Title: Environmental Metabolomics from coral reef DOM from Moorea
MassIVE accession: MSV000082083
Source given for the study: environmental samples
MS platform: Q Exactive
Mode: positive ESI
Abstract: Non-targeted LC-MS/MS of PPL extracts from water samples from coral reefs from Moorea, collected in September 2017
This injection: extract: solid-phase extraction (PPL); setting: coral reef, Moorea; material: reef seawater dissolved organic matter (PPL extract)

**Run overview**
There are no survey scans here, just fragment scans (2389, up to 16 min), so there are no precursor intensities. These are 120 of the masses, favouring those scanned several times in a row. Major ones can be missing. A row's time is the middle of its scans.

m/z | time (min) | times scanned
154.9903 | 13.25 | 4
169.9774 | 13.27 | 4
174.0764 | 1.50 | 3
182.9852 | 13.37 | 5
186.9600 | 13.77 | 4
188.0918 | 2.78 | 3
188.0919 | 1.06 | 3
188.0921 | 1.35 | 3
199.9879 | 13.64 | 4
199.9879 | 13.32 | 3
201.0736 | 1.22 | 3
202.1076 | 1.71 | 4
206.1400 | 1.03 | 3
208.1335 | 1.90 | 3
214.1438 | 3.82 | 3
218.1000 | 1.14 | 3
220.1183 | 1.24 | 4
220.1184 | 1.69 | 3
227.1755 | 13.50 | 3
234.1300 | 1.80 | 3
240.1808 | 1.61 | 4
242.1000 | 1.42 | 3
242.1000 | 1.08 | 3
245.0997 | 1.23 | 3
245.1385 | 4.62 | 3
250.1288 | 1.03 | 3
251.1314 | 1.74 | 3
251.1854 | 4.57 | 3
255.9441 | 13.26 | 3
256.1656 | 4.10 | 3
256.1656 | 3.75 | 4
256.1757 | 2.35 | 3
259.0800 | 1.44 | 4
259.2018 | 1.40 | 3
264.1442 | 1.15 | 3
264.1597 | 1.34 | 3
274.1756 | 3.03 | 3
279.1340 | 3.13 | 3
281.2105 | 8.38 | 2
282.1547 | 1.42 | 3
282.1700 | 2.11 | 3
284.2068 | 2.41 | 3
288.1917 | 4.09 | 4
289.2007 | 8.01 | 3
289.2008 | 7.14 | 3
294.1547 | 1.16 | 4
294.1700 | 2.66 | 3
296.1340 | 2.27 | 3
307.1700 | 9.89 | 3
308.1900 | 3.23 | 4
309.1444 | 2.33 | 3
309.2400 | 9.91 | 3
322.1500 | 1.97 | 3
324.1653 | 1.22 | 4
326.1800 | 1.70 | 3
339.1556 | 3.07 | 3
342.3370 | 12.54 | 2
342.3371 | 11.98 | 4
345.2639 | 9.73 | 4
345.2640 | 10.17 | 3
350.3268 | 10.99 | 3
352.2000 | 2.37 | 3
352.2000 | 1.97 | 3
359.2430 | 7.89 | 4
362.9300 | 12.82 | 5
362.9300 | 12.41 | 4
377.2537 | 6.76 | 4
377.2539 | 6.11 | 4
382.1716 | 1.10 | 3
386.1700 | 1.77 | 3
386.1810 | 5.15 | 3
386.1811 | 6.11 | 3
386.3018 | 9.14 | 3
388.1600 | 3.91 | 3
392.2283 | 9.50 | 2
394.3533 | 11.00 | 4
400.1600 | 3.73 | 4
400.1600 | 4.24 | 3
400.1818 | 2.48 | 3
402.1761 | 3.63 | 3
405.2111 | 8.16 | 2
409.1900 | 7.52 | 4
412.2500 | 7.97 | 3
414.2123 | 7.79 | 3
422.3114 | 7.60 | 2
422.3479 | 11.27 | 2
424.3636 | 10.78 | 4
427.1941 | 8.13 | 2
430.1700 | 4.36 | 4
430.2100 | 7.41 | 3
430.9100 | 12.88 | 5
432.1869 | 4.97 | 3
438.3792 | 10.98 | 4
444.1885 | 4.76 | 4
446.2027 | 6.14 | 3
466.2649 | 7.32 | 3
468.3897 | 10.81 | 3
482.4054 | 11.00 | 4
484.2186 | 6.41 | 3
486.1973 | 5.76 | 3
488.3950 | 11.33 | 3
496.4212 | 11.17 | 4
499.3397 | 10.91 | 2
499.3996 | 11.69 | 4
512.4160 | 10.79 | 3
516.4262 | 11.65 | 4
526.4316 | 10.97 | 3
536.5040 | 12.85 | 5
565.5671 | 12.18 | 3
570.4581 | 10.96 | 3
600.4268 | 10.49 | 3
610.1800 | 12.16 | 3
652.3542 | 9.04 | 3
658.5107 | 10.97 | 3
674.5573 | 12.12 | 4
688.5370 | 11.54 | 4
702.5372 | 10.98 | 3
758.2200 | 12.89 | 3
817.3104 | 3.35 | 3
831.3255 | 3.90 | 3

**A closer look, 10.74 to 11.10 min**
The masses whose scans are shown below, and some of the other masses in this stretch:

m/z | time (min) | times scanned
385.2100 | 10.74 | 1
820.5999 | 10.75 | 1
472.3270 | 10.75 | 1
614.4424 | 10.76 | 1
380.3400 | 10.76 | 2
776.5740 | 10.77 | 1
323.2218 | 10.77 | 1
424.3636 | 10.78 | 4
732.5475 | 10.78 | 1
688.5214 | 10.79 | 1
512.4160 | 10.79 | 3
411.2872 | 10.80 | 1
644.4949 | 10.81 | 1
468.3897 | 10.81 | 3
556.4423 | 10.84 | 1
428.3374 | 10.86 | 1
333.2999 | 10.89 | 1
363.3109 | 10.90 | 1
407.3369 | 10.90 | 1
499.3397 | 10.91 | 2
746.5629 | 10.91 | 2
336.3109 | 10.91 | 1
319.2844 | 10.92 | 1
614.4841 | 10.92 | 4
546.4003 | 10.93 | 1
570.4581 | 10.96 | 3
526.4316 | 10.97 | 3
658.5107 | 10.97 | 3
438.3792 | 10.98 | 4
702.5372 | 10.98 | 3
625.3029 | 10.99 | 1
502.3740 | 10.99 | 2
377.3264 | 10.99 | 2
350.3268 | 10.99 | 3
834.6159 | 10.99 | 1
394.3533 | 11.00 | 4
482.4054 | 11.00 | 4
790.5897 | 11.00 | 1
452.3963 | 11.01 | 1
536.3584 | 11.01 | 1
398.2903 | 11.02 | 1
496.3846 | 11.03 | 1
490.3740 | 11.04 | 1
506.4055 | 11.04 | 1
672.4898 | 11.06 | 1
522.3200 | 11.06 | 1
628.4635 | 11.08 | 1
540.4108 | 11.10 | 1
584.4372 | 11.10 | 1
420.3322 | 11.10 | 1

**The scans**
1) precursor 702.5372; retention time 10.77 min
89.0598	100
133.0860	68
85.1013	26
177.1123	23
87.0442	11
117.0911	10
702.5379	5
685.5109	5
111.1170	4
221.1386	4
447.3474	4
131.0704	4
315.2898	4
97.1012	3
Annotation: Ion C35H76NO12+, likely [M+NH4]+ of C35H72O12; structure open. Estimated probability 0.80. Likely class: Organooxygen compounds.
Peaks:
85.1013 C6H13+
87.0442 C4H7O2+
89.0598 C4H9O2+
111.1170 C8H15+
117.0911 C6H13O2+
133.0860 C6H13O3+
177.1123 C8H17O4+
221.1386 C10H21O5+
685.5109 C35H73O12+ (NH3 lost)
702.5379 C35H76NO12+ (precursor)
Structure candidates for C35H72O12 [M+NH4]+, most likely first:
CCCCCCCCCCCCCOCCOCCOCCOCCOCCOCCOCCOCCOCCOCCOCCO, p=47%
CC(C)CCCCCCCCCCOCCOCCOCCOCCOCCOCCOCCOCCOCCOCCOCCO, p=4%
other, p=49%

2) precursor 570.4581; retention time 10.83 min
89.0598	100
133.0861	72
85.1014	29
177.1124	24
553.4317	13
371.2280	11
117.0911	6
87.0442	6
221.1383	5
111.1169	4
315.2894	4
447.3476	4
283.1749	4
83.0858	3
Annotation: Ion C29H64NO9+, likely [M+NH4]+ of C29H60O9; structure open. Estimated probability 0.97.
Peaks:
85.1014 C6H13+
87.0442 C4H7O2+
89.0598 C4H9O2+
111.1169 C8H15+
117.0911 C6H13O2+
133.0861 C6H13O3+
177.1124 C8H17O4+
221.1383 C10H21O5+
371.2280 C16H35O9+
553.4317 C29H61O9+ (NH3 lost)
Structure candidates for C29H60O9 [M+NH4]+, most likely first:
CCCCCCCCCCCCCOCCOCCOCCOCCOCCOCCOCCOCCO, p=24%
CCCCCCCCCCCCOCCOCCOCCOCCOCCOCCOCCOCCOC, p=4%
CC(C)CCCCCCCCCCOCCOCCOCCOCCOCCOCCOCCOCCO, p=3%
other, p=69%

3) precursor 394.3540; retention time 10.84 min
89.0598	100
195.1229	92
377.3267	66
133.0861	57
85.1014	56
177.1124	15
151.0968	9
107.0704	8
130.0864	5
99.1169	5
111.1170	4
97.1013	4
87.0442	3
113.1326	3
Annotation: Precursor loses NH3 to 377.3267. Low-mass fragments fit 151.0968 C6H15O4+, 133.0861 C6H13O3+, 107.0704 C4H11O3+, 89.0598 C4H9O2+, 85.1014 C6H13+. No formula scored well. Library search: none.

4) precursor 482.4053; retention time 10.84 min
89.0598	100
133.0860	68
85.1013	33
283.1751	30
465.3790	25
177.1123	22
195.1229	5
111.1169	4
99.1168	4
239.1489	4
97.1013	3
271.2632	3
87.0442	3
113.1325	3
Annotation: Ion C25H56NO7+, likely [M+NH4]+ of C25H52O7; structure open. Estimated probability 0.99.
Peaks:
85.1013 C6H13+
111.1169 C8H15+
195.1229 C8H19O5+
283.1751 C12H27O7+
465.3790 C25H53O7+ (NH3 lost)

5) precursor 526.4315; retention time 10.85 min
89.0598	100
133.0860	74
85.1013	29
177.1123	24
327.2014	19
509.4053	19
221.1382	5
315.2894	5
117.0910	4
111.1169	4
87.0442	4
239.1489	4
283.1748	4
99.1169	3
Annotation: Ion C27H60NO8+, likely [M+NH4]+ of C27H56O8; structure open. Estimated probability 0.96.
Peaks:
85.1013 C6H13+
87.0442 C4H7O2+
111.1169 C8H15+
117.0910 C6H13O2+
327.2014 C14H31O8+
509.4053 C27H57O8+ (NH3 lost)
Structure candidates for C27H56O8 [M+NH4]+, most likely first:
CCCCCCCCCCCCCOCCOCCOCCOCCOCCOCCOCCO, p=19%
CCCCCCCCCCCC(C)OCCOCCOCCOCCOCCOCCOCCO (in silico), p=10%
other, p=71%

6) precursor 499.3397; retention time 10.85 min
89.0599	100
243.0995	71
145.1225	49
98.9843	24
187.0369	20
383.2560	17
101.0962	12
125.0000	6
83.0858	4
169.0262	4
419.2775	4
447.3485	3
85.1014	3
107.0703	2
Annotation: Ion C24H52O8P+, likely [M+H]+ of C24H51O8P; structure open. Estimated probability 0.91.
Peaks:
89.0599 C4H9O2+
98.9843 H4O4P+
101.0962 C6H13O+
125.0000 C2H6O4P+
145.1225 C8H17O2+
187.0369 C4H12O6P+
243.0995 C8H20O6P+
383.2560 C18H40O6P+

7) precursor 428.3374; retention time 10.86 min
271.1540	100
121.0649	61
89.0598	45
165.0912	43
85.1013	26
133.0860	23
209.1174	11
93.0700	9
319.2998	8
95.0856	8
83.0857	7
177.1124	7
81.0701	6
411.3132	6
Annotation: Ion C24H46NO5+, likely [M+NH4]+ of C24H42O5; structure open. Estimated probability 0.99.
Peaks:
81.0701 C6H9+
83.0857 C6H11+
85.1013 C6H13+
93.0700 C7H9+
95.0856 C7H11+
121.0649 C8H9O+
165.0912 C10H13O2+
209.1174 C12H17O3+
271.1540 C14H23O5+
319.2998 C22H39O+

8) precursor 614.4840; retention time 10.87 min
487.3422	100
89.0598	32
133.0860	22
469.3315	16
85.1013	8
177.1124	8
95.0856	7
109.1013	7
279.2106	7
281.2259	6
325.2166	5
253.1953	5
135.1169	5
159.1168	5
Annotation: Best ion formula, uncertain: C31H68NO10+. Much of the strong signal is not assigned to this ion.

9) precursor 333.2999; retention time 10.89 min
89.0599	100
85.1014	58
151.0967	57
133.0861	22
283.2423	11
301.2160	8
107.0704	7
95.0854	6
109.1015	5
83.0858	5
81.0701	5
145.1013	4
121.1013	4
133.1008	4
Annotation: The ion is C19H41O4+. Estimated probability 1.00.
Peaks:
81.0701 C6H9+
83.0858 C6H11+
85.1014 C6H13+
95.0854 C7H11+
107.0704 C4H11O3+
109.1015 C8H13+
121.1013 C9H13+
151.0967 C6H15O4+

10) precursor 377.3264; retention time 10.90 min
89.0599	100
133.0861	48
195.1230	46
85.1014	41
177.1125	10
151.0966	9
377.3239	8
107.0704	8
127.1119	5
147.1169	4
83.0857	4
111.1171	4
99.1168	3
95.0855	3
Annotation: The ion is C21H45O5+. Estimated probability 1.00.
Peaks:
85.1014 C6H13+
107.0704 C4H11O3+
127.1119 C8H15O+
151.0966 C6H15O4+
195.1230 C8H19O5+
377.3239 C21H45O5+ (precursor)

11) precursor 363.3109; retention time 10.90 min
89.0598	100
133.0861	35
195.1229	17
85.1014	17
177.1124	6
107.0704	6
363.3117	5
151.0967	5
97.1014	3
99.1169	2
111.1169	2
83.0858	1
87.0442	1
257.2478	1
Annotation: The ion is C20H43O5+. Estimated probability 1.00.
Peaks:
85.1014 C6H13+
107.0704 C4H11O3+
151.0967 C6H15O4+
195.1229 C8H19O5+
363.3117 C20H43O5+ (precursor)

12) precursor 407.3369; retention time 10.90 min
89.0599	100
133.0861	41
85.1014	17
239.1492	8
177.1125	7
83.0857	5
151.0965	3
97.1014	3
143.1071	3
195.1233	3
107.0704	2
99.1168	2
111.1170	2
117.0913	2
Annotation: Level 3: C22H46O6 | [M+H]+ | Laureth-5 or isomer | CCCCCCCCCCCCOCCOCCOCCOCCOCCO Chain, branch and double-bond positions are not determined.
Peaks:
83.0857 C6H11+
85.1014 C6H13+
97.1014 C7H13+
99.1168 C7H15+
111.1170 C8H15+
117.0913 C6H13O2+
151.0965 C6H15O4+
195.1233 C8H19O5+
239.1492 C10H23O6+

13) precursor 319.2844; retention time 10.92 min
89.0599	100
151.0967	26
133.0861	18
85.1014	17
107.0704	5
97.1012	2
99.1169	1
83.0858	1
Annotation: C18H38O4, seen as [M+H]+. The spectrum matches Triethylene Glycol Monododecyl Ether, CCCCCCCCCCCCOCCOCCOCCO (MSI level 2). The spectrum does not place double bonds or branches.
Peaks:
85.1014 C6H13+
97.1012 C7H13+
99.1169 C7H15+
107.0704 C4H11O3+
151.0967 C6H15O4+

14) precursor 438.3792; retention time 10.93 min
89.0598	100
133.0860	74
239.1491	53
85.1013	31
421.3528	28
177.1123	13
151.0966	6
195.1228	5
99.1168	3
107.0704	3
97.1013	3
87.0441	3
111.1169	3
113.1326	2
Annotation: Ion C23H52NO6+, likely [M+NH4]+ of C23H48O6; structure open. Estimated probability 0.99.
Peaks:
85.1013 C6H13+
151.0966 C6H15O4+
195.1228 C8H19O5+
239.1491 C10H23O6+
421.3528 C23H49O6+ (NH3 lost)

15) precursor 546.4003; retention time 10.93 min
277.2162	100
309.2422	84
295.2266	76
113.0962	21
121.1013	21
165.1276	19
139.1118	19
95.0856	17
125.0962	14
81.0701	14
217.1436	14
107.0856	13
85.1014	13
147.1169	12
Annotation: Ion C29H56NO8+, likely [M+NH4]+ of C29H52O8; structure open. Estimated probability 0.98.
Peaks:
81.0701 C6H9+
85.1014 C6H13+
95.0856 C7H11+
107.0856 C8H11+
113.0962 C7H13O+
121.1013 C9H13+
125.0962 C8H13O+
139.1118 C9H15O+
147.1169 C11H15+
165.1276 C11H17O+
217.1436 C11H21O4+
277.2162 C18H29O2+
295.2266 C18H31O3+
309.2422 C19H33O3+

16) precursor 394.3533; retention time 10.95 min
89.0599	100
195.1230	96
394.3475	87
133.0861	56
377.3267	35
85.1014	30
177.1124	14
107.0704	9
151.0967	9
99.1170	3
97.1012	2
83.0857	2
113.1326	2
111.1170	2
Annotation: Precursor loses NH3 to 377.3267. Low-mass fragments fit 151.0967 C6H15O4+, 133.0861 C6H13O3+, 107.0704 C4H11O3+, 89.0599 C4H9O2+, 85.1014 C6H13+. No formula scored well. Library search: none.

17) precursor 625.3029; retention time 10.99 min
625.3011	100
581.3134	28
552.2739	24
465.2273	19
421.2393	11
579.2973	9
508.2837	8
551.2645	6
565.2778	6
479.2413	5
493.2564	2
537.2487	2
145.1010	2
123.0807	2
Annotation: Ion C36H41N4O6+, likely [M+H]+ of C36H40N4O6; structure open. Estimated probability 0.97.
Peaks:
123.0807 C8H11O+
145.1010 C11H13+
421.2393 C28H29N4+
465.2273 C28H33O6+
479.2413 C27H33N3O5+•
537.2487 C32H33N4O4+ (C4H8O2 lost)
551.2645 C33H35N4O4+ (C3H6O2 lost)
552.2739 C35H38NO5+ (CH3N3O lost)
579.2973 C35H39N4O4+ (CH2O2 lost)
581.3134 C35H41N4O4+ (CO2 lost)
625.3011 C36H41N4O6+ (precursor)
Structure candidates for C36H40N4O6 [M+H]+, most likely first:
C=Cc1c(C)c2cc3nc(c(CC(=O)OC)c4nc(cc5[nH]c(cc1[nH]2)c(C)c5CC)C(C)=C4C(=O)O)C(CCC(=O)OC)C3C, p=22%
other, p=78%

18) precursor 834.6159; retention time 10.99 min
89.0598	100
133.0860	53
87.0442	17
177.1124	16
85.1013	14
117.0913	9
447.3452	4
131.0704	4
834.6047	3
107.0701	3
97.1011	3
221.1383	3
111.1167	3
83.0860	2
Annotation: [M+NH4]+ of C41H84O15; a weak lead is CCCCCCCCCCCCCOCCOCCOCCOCCOCCOCCOCCOCCOCCOCCOCCOCCOCCOCCO or something close to it. Estimated probability 0.51.
Peaks:
85.1013 C6H13+
87.0442 C4H7O2+
89.0598 C4H9O2+
117.0913 C6H13O2+
133.0860 C6H13O3+
177.1124 C8H17O4+
Structure candidates for C41H84O15 [M+NH4]+, most likely first:
CCCCCCCCCCCCCOCCOCCOCCOCCOCCOCCOCCOCCOCCOCCOCCOCCOCCOCCO, p=37%
CC(C)CCCCCCCCCCOCCOCCOCCOCCOCCOCCOCCOCCOCCOCCOCCOCCOCCOCCO, p=5%
other, p=58%

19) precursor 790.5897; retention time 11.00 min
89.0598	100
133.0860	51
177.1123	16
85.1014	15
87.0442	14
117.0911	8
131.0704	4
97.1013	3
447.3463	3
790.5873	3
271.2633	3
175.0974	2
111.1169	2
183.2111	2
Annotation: Ion C39H84NO14+, likely [M+NH4]+ of C39H80O14; structure open. Estimated probability 0.84.
Peaks:
85.1014 C6H13+
87.0442 C4H7O2+
89.0598 C4H9O2+
117.0911 C6H13O2+
131.0704 C6H11O3+
133.0860 C6H13O3+
177.1123 C8H17O4+
790.5873 C39H84NO14+ (precursor)
Structure candidates for C39H80O14 [M+NH4]+, most likely first:
CCCCCCCCCCCCCOCCOCCOCCOCCOCCOCCOCCOCCOCCOCCOCCOCCOCCO, p=45%
CC(C)CCCCCCCCCCOCCOCCOCCOCCOCCOCCOCCOCCOCCOCCOCCOCCOCCO, p=5%
other, p=50%

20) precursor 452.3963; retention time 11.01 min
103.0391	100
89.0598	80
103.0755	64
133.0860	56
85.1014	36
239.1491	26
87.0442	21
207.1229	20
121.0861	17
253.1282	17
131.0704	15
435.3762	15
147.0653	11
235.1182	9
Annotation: Ion C24H54NO6+, likely [M+NH4]+ of C24H50O6; structure open. Estimated probability 0.91.
Peaks:
85.1014 C6H13+
87.0442 C4H7O2+
103.0391 C4H7O3+
103.0755 C5H11O2+
121.0861 C5H13O3+
131.0704 C6H11O3+
147.0653 C6H11O4+
207.1229 C9H19O5+
239.1491 C10H23O6+
Structure candidates for C24H50O6 [M+NH4]+, most likely first:
CCCCCCCCCCCCCCOCCOCCOCCOCCOCCO, p=49%
other, p=51%

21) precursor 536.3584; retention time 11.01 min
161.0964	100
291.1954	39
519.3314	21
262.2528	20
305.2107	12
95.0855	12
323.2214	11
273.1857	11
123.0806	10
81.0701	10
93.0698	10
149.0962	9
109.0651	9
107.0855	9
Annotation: Ion C30H50NO7+, likely [M+NH4]+ of C30H46O7; structure open. Estimated probability 0.82.
Peaks:
81.0701 C6H9+
93.0698 C7H9+
95.0855 C7H11+
107.0855 C8H11+
109.0651 C7H9O+
123.0806 C8H11O+
149.0962 C10H13O+
161.0964 C11H13O+
262.2528 C18H32N+
273.1857 C18H25O2+
291.1954 C18H27O3+
305.2107 C19H29O3+
323.2214 C19H31O4+
519.3314 C30H47O7+ (NH3 lost)

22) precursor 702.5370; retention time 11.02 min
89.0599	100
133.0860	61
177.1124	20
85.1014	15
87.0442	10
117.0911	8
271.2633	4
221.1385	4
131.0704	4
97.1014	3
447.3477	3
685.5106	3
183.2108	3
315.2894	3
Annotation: Ion C35H76NO12+, likely [M+NH4]+ of C35H72O12; structure open. Estimated probability 0.80.
Peaks:
85.1014 C6H13+
87.0442 C4H7O2+
89.0599 C4H9O2+
117.0911 C6H13O2+
133.0860 C6H13O3+
177.1124 C8H17O4+
221.1385 C10H21O5+
271.2633 C17H35O2+
Structure candidates for C35H72O12 [M+NH4]+, most likely first:
CCCCCCCCCCCCCOCCOCCOCCOCCOCCOCCOCCOCCOCCOCCOCCO, p=47%
CC(C)CCCCCCCCCCOCCOCCOCCOCCOCCOCCOCCOCCOCCOCCOCCO, p=4%
other, p=49%

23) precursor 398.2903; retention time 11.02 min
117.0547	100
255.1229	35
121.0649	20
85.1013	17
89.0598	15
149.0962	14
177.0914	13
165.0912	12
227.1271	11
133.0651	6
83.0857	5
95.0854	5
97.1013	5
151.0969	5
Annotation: Ion C22H40NO5+, likely [M+NH4]+ of C22H36O5; structure open. Estimated probability 0.95.
Peaks:
83.0857 C6H11+
85.1013 C6H13+
95.0854 C7H11+
97.1013 C7H13+
117.0547 C5H9O3+
121.0649 C8H9O+
133.0651 C9H9O+
149.0962 C10H13O+
151.0969 C6H15O4+
165.0912 C10H13O2+
177.0914 C11H13O2+
227.1271 C12H19O4+
255.1229 C13H19O5+

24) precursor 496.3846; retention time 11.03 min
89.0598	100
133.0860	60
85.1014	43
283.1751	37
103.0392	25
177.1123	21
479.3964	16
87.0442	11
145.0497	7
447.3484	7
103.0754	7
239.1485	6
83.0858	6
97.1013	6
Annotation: Ion C25H54NO8+, likely [M+NH4]+ of C25H50O8; structure open. Estimated probability 0.87. Likely class: Carboxylic acids and derivatives.
Peaks:
83.0858 C6H11+
85.1014 C6H13+
87.0442 C4H7O2+
89.0598 C4H9O2+
97.1013 C7H13+
103.0392 C4H7O3+
103.0754 C5H11O2+
133.0860 C6H13O3+
145.0497 C6H9O4+
177.1123 C8H17O4+
239.1485 C10H23O6+
283.1751 C12H27O7+
Structure candidates for C25H50O8 [M+NH4]+, most likely first:
CCCCCCCCCCCCCOCCOCCOCCOCCOCCOCC(=O)O, p=15%
CCCCCCCCCCCCCOC(=O)COCCOCCOCCOCCOCCO (in silico), p=6%
other, p=79%

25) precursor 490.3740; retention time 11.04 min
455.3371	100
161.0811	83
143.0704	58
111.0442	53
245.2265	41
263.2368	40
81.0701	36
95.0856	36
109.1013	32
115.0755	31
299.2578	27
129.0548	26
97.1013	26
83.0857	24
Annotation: [M+NH4]+ of C26H48O7; a weak lead is CCCCCCCCC(O)C(CCCCCCCC(=O)OCC)OC(=O)CCCCC(=O)O or something close to it. Estimated probability 0.50.
Peaks:
81.0701 C6H9+
83.0857 C6H11+
95.0856 C7H11+
97.1013 C7H13+
109.1013 C8H13+
111.0442 C6H7O2+
115.0755 C6H11O2+
129.0548 C6H9O3+
143.0704 C7H11O3+
161.0811 C7H13O4+
245.2265 C18H29+
263.2368 C18H31O+
299.2578 C18H35O3+
455.3371 C26H47O6+ (H2O + NH3 lost)

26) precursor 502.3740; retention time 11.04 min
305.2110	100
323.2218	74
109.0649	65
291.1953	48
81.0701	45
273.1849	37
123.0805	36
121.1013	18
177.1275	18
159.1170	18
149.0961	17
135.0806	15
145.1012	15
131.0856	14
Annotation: Ion C27H52NO7+, likely [M+NH4]+ of C27H48O7; structure open. Estimated probability 0.84.
Peaks:
81.0701 C6H9+
109.0649 C7H9O+
121.1013 C9H13+
123.0805 C8H11O+
131.0856 C10H11+
135.0806 C9H11O+
145.1012 C11H13+
149.0961 C10H13O+
159.1170 C12H15+
177.1275 C12H17O+
273.1849 C18H25O2+

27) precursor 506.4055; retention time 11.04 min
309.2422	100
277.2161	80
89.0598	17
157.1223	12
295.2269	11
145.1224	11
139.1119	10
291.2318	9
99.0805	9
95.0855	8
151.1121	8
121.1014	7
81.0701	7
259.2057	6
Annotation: Formula candidates: C27H56NO7+ 0.51. The first would be C27H52O7 as [M+NH4]+. Assuming C27H56NO7+: assigned product ions: 277.2161 C18H29O2+, 259.2057 C18H27O+, 157.1223 C9H17O2+, 151.1121 C10H15O+, 145.1224 C8H17O2+, 139.1119 C9H15O+, 121.1014 C9H13+, 99.0805 C6H11O+, 95.0855 C7H11+, 81.0701 C6H9+. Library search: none.

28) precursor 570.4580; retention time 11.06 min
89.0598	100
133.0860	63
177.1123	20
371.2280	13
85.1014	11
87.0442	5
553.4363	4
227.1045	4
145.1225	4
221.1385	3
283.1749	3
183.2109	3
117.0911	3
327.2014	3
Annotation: Level 3: related to the [M+NH4]+ ion of Polidocanol, CCCCCCCCCCCCOCCOCCOCCOCCOCCOCCOCCOCCOCCO, with -CH2O (-30.0106 Da). Likely C29H60O9, observed as [M+NH4]+. The formula is firmer than the structure.
Peaks:
85.1014 C6H13+
87.0442 C4H7O2+
89.0598 C4H9O2+
117.0911 C6H13O2+
133.0860 C6H13O3+
177.1123 C8H17O4+
183.2109 C13H27+
221.1385 C10H21O5+
283.1749 C12H27O7+
327.2014 C14H31O8+
371.2280 C16H35O9+

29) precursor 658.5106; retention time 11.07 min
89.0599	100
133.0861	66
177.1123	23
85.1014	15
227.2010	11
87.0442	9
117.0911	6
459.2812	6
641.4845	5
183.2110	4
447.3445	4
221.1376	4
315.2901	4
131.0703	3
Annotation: Level 3: related to the [M+NH4]+ ion of Polidocanol, CCCCCCCCCCCCOCCOCCOCCOCCOCCOCCOCCOCCOCCO, with +C3H6O (+58.0419 Da). That gives C33H68O11 ([M+NH4]+). Treat the relationship as a lead only.
Peaks:
85.1014 C6H13+
87.0442 C4H7O2+
89.0599 C4H9O2+
117.0911 C6H13O2+
131.0703 C6H11O3+
133.0861 C6H13O3+
177.1123 C8H17O4+
221.1376 C10H21O5+
315.2901 C19H39O3+
641.4845 C33H69O11+ (NH3 lost)

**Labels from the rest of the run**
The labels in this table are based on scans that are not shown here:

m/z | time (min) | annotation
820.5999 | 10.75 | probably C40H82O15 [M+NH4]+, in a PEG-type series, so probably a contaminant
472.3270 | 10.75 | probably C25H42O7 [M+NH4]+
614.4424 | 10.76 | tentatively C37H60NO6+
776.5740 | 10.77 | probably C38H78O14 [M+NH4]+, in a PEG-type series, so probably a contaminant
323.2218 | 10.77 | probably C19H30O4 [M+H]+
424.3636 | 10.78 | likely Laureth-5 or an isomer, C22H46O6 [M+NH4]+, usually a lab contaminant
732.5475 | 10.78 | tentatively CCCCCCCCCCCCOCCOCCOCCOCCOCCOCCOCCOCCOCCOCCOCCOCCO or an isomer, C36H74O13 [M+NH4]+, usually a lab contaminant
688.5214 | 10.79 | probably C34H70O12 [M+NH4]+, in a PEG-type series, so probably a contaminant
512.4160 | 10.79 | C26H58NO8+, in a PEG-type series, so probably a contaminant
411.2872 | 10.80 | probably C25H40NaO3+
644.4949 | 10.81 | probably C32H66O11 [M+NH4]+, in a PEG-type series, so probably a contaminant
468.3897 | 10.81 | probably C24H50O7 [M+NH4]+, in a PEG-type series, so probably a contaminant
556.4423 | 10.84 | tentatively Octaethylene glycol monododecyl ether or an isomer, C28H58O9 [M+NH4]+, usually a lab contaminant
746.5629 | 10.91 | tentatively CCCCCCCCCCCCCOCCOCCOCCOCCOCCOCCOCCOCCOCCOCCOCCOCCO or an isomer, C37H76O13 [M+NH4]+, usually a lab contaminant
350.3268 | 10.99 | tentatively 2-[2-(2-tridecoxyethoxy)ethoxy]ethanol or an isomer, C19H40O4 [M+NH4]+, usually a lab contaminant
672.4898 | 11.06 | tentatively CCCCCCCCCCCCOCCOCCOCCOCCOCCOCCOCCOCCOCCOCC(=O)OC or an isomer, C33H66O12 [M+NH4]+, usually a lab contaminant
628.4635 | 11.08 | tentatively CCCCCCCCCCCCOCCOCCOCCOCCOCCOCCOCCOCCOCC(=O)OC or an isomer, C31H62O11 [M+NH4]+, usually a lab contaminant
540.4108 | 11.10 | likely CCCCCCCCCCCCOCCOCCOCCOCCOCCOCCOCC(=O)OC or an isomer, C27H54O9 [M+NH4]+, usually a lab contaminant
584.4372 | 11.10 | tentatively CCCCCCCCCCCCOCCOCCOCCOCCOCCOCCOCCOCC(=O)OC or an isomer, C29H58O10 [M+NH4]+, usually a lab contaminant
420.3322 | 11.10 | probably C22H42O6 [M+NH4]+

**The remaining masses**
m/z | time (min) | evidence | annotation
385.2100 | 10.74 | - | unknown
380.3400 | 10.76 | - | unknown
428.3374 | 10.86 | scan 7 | probably C24H42O5 [M+NH4]+
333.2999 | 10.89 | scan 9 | C19H41O4+
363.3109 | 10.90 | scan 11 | C20H43O5+
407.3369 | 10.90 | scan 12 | tentatively Laureth-5 or an isomer, C22H46O6 [M+H]+, usually a lab contaminant
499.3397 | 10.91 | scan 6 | probably C24H51O8P [M+H]+
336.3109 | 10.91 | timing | probably [M+NH4]+ of the molecule that gives 319.2844 (putatively Triethylene Glycol Monododecyl Ether or an isomer), usually a lab contaminant
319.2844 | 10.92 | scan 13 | putatively Triethylene Glycol Monododecyl Ether or an isomer, C18H38O4 [M+H]+, usually a lab contaminant
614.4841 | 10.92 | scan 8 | tentatively C31H68NO10+ (the spectrum may be mixed)
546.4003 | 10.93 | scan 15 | probably C29H52O8 [M+NH4]+, in a PEG-type series, so probably a contaminant
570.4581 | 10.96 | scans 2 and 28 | probably C29H60O9 [M+NH4]+, in a PEG-type series, so probably a contaminant
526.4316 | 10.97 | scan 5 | probably C27H56O8 [M+NH4]+, in a PEG-type series, so probably a contaminant
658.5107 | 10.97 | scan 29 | probably C33H68O11 [M+NH4]+
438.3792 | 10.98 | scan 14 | probably C23H48O6 [M+NH4]+, in a PEG-type series, so probably a contaminant
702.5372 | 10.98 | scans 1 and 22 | probably C35H72O12 [M+NH4]+
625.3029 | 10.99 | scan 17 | probably C36H40N4O6 [M+H]+
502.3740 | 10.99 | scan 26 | probably C27H48O7 [M+NH4]+, in a PEG-type series, so probably a contaminant
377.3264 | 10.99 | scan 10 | C21H45O5+
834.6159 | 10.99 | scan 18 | tentatively CCCCCCCCCCCCCOCCOCCOCCOCCOCCOCCOCCOCCOCCOCCOCCOCCOCCOCCO or an isomer, C41H84O15 [M+NH4]+, usually a lab contaminant
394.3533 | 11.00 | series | likely an ethoxylated polymer, in a series with steps of C2H4O
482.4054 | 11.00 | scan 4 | probably C25H52O7 [M+NH4]+, in a PEG-type series, so probably a contaminant
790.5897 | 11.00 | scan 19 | probably C39H80O14 [M+NH4]+
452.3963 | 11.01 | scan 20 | probably C24H50O6 [M+NH4]+, in a PEG-type series, so probably a contaminant
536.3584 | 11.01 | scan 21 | probably C30H46O7 [M+NH4]+
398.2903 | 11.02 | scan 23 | probably C22H36O5 [M+NH4]+
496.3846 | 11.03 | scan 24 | probably C25H50O8 [M+NH4]+, in a PEG-type series, so probably a contaminant
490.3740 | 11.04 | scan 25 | tentatively CCCCCCCCC(O)C(CCCCCCCC(=O)OCC)OC(=O)CCCCC(=O)O or an isomer, C26H48O7 [M+NH4]+
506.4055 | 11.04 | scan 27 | unknown
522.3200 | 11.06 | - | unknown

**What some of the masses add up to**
- At 10.92 min, 2 masses probably come from one molecule, putatively Triethylene Glycol Monododecyl Ether or an isomer (C18H38O4), usually a lab contaminant: 319.2844 [M+H]+ and 336.3109 [M+NH4]+.